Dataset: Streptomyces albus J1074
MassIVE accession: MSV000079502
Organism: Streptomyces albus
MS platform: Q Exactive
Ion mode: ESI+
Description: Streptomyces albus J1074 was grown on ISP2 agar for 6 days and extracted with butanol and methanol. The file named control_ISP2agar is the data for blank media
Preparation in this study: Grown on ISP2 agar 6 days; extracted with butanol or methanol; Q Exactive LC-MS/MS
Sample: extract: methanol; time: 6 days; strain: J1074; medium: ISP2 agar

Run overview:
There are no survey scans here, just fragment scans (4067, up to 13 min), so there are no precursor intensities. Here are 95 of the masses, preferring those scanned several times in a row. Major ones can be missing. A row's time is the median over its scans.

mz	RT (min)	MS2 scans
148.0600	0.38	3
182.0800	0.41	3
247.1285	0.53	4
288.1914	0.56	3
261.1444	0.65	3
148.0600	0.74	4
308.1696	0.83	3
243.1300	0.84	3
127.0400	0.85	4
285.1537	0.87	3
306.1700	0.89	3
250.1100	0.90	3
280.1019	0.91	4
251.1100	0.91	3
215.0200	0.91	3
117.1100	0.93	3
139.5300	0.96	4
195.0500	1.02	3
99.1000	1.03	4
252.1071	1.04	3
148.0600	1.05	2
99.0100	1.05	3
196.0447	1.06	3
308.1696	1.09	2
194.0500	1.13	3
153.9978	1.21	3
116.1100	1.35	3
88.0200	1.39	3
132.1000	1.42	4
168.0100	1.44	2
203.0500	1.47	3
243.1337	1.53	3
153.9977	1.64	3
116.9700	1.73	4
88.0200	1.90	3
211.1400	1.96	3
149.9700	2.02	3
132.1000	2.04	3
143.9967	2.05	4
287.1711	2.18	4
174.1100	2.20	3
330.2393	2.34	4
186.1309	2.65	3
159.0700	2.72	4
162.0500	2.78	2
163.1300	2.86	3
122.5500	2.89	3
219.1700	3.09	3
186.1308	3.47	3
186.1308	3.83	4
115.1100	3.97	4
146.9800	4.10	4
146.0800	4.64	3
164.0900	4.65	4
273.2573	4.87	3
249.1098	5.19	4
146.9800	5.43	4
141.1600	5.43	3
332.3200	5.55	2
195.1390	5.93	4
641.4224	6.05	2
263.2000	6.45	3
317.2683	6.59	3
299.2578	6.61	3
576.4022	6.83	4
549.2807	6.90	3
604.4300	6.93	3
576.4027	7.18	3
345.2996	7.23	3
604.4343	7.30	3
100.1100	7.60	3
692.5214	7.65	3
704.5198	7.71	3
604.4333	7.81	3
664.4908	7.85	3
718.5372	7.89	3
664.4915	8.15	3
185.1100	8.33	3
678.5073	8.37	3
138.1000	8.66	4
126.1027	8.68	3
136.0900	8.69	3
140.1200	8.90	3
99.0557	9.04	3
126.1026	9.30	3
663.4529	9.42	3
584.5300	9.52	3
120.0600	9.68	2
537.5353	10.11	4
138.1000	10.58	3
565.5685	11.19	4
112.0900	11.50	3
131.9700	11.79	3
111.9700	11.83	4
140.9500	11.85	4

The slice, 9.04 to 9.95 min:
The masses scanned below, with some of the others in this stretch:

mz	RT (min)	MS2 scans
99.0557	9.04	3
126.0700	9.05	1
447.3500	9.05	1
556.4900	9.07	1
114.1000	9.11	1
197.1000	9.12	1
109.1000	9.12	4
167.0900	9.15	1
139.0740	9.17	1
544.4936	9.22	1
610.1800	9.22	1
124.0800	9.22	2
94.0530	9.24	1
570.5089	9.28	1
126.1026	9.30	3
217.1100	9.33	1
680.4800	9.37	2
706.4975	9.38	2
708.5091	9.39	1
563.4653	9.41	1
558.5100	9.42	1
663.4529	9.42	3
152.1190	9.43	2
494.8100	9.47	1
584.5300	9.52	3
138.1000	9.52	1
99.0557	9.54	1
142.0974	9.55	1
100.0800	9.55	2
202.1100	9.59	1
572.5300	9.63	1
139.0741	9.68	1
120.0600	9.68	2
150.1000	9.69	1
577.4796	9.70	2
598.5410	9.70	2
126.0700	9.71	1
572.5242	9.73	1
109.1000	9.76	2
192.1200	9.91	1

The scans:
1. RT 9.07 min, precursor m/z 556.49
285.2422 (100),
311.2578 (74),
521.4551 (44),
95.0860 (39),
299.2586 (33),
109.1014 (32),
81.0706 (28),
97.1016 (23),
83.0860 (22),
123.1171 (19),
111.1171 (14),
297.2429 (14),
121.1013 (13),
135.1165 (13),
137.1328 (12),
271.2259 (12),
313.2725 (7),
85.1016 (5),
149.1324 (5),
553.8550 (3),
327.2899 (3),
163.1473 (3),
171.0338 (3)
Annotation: [M+NH4]+ of DG 30:1, C33H62O5 (rule-based lipid annotation).
Peak formulas, by exact mass: 81.0706 C6H9+; 83.0860 C6H11+; 85.1016 C6H13+; 95.0860 C7H11+; 97.1016 C7H13+; 109.1014 C8H13+; 111.1171 C8H15+; 121.1013 C9H13+; 123.1171 C9H15+; 135.1165 C10H15+; 137.1328 C10H17+; 149.1324 C11H17+; 271.2259 C16H31O3+; 285.2422 C17H33O3+; 297.2429 C18H33O3+; 299.2586 C18H35O3+; 311.2578 C19H35O3+; 313.2725 C19H37O3+; 521.4551 C33H61O4+ (H2O + NH3 lost)

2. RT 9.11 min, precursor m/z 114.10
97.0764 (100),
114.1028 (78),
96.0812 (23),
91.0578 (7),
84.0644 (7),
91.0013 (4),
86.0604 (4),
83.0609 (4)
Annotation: Formula: undetermined. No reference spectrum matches.

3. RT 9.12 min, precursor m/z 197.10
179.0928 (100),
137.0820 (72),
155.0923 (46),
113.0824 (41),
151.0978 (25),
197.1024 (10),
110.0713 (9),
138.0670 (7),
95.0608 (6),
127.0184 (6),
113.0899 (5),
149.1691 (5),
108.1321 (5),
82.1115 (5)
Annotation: Fragments with one fitting formula: 155.0923 C6H11N4O+. Formula: undetermined. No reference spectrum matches.

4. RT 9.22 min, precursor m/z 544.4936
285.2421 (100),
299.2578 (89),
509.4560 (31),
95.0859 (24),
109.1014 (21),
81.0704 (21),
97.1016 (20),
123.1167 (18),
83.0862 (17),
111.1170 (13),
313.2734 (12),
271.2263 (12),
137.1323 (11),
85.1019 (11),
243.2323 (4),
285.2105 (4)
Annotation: diacylglycerol; DG 14:0_15:0; C32H62O5; [M+NH4]+.
Peak formulas, by exact mass: 81.0704 C6H9+; 83.0862 C6H11+; 85.1019 C6H13+; 95.0859 C7H11+; 97.1016 C7H13+; 109.1014 C8H13+; 111.1170 C8H15+; 123.1167 C9H15+; 137.1323 C10H17+; 243.2323 C15H31O2+; 271.2263 C16H31O3+; 285.2421 C17H33O3+; 299.2578 C18H35O3+; 313.2734 C19H37O3+; 509.4560 C32H61O4+ (H2O + NH3 lost)

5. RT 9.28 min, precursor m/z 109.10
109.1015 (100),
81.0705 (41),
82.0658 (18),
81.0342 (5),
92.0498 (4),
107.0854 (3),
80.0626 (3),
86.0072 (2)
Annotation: Fragments with one fitting formula: 107.0854 C8H11+, 81.0705 C6H9+. Formula: undetermined. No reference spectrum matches.

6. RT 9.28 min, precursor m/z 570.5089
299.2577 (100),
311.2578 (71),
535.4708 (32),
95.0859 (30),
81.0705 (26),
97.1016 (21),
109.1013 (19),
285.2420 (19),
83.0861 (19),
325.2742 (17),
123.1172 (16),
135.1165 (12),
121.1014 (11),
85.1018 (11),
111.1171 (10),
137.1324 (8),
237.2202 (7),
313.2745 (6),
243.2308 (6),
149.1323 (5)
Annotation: Level 3: DG 15:0_16:1 | C34H64O5 | [M+NH4]+.
Peak formulas, by exact mass: 81.0705 C6H9+; 83.0861 C6H11+; 85.1018 C6H13+; 95.0859 C7H11+; 97.1016 C7H13+; 109.1013 C8H13+; 111.1171 C8H15+; 121.1014 C9H13+; 123.1172 C9H15+; 135.1165 C10H15+; 137.1324 C10H17+; 149.1323 C11H17+; 285.2420 C17H33O3+; 299.2577 C18H35O3+; 311.2578 C19H35O3+; 313.2745 C19H37O3+; 325.2742 C20H37O3+; 535.4708 C34H63O4+ (H2O + NH3 lost)

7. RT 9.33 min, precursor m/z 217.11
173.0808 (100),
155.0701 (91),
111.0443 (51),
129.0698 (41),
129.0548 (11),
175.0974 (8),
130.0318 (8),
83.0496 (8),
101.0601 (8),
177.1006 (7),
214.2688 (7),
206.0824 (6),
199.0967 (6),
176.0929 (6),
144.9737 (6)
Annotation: Fragments with one fitting formula: 83.0496 C5H7O+. Formula: undetermined. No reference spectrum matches.

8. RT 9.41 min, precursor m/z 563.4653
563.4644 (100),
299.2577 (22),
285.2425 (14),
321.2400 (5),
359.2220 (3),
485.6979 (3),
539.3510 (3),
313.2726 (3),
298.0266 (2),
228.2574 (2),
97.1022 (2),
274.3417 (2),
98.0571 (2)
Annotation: Fragments with one fitting formula: 97.1022 C7H13+. Formula: undetermined. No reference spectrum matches.

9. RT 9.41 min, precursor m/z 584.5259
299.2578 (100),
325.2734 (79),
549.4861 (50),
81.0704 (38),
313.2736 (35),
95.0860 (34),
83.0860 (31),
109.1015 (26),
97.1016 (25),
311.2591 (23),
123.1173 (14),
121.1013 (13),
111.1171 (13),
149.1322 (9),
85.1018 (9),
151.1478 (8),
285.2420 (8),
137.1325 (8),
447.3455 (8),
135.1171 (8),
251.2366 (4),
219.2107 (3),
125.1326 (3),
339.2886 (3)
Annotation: Level 3: DG 32:1 | C35H66O5 | [M+NH4]+.
Peak formulas, by exact mass: 81.0704 C6H9+; 83.0860 C6H11+; 85.1018 C6H13+; 95.0860 C7H11+; 97.1016 C7H13+; 109.1015 C8H13+; 111.1171 C8H15+; 121.1013 C9H13+; 123.1173 C9H15+; 135.1171 C10H15+; 137.1325 C10H17+; 149.1322 C11H17+; 151.1478 C11H19+; 251.2366 C17H31O+; 285.2420 C17H33O3+; 299.2578 C18H35O3+; 311.2591 C19H35O3+; 313.2736 C19H37O3+; 325.2734 C20H37O3+; 549.4861 C35H65O4+ (H2O + NH3 lost)

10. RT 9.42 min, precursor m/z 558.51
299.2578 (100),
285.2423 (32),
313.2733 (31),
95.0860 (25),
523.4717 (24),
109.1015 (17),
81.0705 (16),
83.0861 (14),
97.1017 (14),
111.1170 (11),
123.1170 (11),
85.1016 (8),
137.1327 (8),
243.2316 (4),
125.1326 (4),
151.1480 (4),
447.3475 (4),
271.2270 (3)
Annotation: diacylglycerol; DG 15:0_15:0; C33H64O5; [M+NH4]+. The spectrum gives chain length, not branching or attachment site.
Peak formulas, by exact mass: 81.0705 C6H9+; 83.0861 C6H11+; 85.1016 C6H13+; 95.0860 C7H11+; 97.1017 C7H13+; 109.1015 C8H13+; 111.1170 C8H15+; 123.1170 C9H15+; 137.1327 C10H17+; 243.2316 C15H31O2+; 285.2423 C17H33O3+; 299.2578 C18H35O3+; 313.2733 C19H37O3+; 523.4717 C33H63O4+ (H2O + NH3 lost)

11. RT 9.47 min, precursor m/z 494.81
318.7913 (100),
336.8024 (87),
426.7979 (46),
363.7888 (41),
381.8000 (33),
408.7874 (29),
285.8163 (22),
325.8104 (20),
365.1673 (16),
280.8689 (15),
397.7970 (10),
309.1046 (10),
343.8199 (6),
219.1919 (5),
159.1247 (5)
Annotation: Likely inorganic or metal-containing ion. Confidence 0.80.

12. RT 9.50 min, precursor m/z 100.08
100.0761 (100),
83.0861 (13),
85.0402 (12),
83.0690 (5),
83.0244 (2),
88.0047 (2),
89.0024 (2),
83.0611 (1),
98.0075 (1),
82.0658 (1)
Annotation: Formula: undetermined. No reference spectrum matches.

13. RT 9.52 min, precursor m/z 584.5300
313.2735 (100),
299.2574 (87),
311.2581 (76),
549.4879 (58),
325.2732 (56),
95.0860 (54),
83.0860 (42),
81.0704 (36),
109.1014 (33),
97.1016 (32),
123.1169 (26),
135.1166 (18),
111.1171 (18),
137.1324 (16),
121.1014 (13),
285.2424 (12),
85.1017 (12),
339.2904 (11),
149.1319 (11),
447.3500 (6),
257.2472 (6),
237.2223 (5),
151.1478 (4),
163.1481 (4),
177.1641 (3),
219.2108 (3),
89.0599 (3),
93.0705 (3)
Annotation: Fragments with one fitting formula: 149.1319 C11H17+, 137.1324 C10H17+, 135.1166 C10H15+, 123.1169 C9H15+, 121.1014 C9H13+, 111.1171 C8H15+, 109.1014 C8H13+, 97.1016 C7H13+, 95.0860 C7H11+, 85.1017 C6H13+, 83.0860 C6H11+, 81.0704 C6H9+. Formula: undetermined. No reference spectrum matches.

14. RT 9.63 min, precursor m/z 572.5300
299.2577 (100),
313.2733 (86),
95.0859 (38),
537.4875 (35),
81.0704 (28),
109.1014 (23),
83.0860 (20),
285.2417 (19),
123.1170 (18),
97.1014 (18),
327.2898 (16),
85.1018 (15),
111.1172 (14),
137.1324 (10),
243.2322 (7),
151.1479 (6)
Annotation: Fragments with one fitting formula: 151.1479 C11H19+, 137.1324 C10H17+, 123.1170 C9H15+, 111.1172 C8H15+, 109.1014 C8H13+, 97.1014 C7H13+, 95.0859 C7H11+, 85.1018 C6H13+, 83.0860 C6H11+, 81.0704 C6H9+. Formula: undetermined. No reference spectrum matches.

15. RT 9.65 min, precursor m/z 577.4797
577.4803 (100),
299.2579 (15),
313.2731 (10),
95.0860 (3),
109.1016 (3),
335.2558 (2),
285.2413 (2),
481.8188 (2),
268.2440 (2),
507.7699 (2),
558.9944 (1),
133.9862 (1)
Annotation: Fragments with one fitting formula: 109.1016 C8H13+, 95.0860 C7H11+. Formula: undetermined. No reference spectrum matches.

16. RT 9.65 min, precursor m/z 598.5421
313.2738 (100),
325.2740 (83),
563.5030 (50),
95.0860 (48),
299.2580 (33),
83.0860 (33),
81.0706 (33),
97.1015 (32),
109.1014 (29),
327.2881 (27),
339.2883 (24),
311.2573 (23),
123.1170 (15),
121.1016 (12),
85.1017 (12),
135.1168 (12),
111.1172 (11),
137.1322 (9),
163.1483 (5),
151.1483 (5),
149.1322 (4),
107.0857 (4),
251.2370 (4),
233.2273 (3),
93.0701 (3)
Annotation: DG 33:1, C36H68O5, [M+NH4]+; diacylglycerol by its class-specific fragments.
Peak formulas, by exact mass: 81.0706 C6H9+; 83.0860 C6H11+; 85.1017 C6H13+; 95.0860 C7H11+; 97.1015 C7H13+; 109.1014 C8H13+; 111.1172 C8H15+; 121.1016 C9H13+; 123.1170 C9H15+; 135.1168 C10H15+; 137.1322 C10H17+; 151.1483 C11H19+; 163.1483 C12H19+; 299.2580 C18H35O3+; 311.2573 C19H35O3+; 313.2738 C19H37O3+; 325.2740 C20H37O3+; 327.2881 C20H39O3+; 339.2883 C21H39O3+; 563.5030 C36H67O4+ (H2O + NH3 lost)

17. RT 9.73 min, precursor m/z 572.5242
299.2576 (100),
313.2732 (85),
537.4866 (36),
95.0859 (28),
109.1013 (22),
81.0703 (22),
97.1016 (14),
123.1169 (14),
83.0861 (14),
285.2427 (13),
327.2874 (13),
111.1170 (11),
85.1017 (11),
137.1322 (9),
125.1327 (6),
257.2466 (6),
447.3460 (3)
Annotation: [M+NH4]+ of DG 15:0_16:0, C34H66O5 (rule-based lipid annotation).
Peak formulas, by exact mass: 81.0703 C6H9+; 83.0861 C6H11+; 85.1017 C6H13+; 95.0859 C7H11+; 97.1016 C7H13+; 109.1013 C8H13+; 111.1170 C8H15+; 123.1169 C9H15+; 125.1327 C9H17+; 137.1322 C10H17+; 257.2466 C16H33O2+; 285.2427 C17H33O3+; 299.2576 C18H35O3+; 313.2732 C19H37O3+; 537.4866 C34H65O4+ (H2O + NH3 lost)

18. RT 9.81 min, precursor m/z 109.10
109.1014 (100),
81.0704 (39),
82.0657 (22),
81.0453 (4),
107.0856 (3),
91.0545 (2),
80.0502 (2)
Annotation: Fragments with one fitting formula: 107.0856 C8H11+, 81.0704 C6H9+. Formula: undetermined. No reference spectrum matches.

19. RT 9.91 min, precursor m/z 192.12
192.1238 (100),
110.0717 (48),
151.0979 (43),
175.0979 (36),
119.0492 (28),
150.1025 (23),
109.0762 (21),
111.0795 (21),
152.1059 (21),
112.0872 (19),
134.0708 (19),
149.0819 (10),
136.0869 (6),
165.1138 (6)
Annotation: Formula: undetermined. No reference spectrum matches.

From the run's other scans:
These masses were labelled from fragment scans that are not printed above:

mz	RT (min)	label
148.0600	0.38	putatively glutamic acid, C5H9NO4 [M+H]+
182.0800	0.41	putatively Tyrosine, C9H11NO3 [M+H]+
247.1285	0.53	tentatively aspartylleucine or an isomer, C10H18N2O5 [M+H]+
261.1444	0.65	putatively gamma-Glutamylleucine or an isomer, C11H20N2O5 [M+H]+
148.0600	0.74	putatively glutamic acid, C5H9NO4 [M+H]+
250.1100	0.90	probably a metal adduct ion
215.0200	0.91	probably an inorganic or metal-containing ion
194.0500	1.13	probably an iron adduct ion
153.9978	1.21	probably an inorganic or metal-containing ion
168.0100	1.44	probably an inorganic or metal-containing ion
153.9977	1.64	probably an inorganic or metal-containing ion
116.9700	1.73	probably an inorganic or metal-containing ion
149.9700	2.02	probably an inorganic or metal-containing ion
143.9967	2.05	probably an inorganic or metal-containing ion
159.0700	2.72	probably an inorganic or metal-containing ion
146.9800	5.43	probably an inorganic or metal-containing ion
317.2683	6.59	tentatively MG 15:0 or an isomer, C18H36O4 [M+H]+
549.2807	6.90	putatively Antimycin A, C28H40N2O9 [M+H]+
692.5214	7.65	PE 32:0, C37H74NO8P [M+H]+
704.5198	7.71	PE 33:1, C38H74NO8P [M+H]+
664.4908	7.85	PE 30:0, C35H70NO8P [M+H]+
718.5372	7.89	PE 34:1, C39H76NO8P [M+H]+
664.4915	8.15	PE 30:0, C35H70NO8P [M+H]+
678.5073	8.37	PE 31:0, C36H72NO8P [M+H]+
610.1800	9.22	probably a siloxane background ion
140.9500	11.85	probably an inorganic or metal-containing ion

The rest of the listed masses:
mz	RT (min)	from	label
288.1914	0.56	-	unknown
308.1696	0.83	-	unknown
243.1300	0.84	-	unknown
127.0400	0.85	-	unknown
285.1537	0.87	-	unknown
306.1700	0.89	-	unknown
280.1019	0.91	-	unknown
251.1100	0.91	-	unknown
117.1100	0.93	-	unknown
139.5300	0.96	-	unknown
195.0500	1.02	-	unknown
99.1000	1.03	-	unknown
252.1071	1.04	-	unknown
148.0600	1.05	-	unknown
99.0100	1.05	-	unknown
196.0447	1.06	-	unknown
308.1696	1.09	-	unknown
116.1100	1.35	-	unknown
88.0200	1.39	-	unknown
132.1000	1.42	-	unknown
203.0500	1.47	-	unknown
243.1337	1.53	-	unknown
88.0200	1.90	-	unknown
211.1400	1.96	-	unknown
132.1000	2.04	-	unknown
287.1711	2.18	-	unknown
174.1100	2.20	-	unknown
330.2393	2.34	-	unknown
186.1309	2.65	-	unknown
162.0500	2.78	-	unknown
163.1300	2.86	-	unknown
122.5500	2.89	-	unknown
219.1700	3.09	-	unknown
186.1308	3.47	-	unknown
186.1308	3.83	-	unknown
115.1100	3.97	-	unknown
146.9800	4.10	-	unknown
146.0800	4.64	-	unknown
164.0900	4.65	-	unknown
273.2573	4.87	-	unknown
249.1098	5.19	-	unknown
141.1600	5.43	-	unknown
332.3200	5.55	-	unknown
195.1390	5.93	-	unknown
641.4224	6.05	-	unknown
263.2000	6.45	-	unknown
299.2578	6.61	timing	probably [M+H-H2O]+ of the molecule that gives 317.2683 (tentatively MG 15:0 or an isomer)
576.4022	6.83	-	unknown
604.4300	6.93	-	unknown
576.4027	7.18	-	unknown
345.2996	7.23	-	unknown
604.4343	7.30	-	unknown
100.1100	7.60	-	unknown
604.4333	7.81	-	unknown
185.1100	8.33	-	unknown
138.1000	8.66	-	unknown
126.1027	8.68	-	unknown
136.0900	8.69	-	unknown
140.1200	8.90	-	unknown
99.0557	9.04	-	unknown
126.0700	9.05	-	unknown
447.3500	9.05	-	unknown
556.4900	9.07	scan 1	DG 30:1, C33H62O5 [M+NH4]+
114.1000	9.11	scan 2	unknown
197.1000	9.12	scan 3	unknown
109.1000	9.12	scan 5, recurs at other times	unknown (perhaps background, or a peak's tail)
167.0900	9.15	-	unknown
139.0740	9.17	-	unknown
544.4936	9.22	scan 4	DG 14:0_15:0, C32H62O5 [M+NH4]+
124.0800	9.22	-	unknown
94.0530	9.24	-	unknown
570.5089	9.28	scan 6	DG 15:0_16:1, C34H64O5 [M+NH4]+
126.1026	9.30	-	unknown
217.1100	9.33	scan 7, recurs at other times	unknown (perhaps background, or a peak's tail)
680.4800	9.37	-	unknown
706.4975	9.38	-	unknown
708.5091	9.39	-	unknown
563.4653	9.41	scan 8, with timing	probably [M+Na]+ of the molecule that gives 558.5100 (DG 15:0_15:0)
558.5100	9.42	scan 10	DG 15:0_15:0, C33H64O5 [M+NH4]+
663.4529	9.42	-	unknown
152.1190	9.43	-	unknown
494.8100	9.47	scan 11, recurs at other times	probably an inorganic or metal-containing ion (perhaps background, or a peak's tail)
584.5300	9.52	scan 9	DG 32:1, C35H66O5 [M+NH4]+
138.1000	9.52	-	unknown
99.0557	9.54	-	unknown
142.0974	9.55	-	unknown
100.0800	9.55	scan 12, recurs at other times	unknown (perhaps background, or a peak's tail)
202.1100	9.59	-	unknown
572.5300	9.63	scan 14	unknown
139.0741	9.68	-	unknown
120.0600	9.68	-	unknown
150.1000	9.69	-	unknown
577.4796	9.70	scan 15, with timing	probably [M+Na]+ of the molecule that gives 572.5242 (DG 15:0_16:0)
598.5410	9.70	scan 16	DG 33:1, C36H68O5 [M+NH4]+
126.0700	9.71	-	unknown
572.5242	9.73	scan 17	DG 15:0_16:0, C34H66O5 [M+NH4]+
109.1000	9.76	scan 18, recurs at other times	unknown (perhaps background, or a peak's tail)
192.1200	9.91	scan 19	unknown
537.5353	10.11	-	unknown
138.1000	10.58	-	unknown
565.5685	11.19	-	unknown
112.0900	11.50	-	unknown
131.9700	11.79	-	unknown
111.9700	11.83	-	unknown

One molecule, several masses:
- At 6.59 min, 2 masses probably come from one molecule, tentatively MG 15:0 or an isomer (C18H36O4): 317.2683 [M+H]+ and 299.2578 [M+H-H2O]+.
- At 9.42 min, 2 masses probably come from one molecule, DG 15:0_15:0 (C33H64O5): 558.5100 [M+NH4]+ and 563.4653 [M+Na]+.
- At 9.73 min, 2 masses probably come from one molecule, DG 15:0_16:0 (C34H66O5): 572.5242 [M+NH4]+ and 577.4796 [M+Na]+.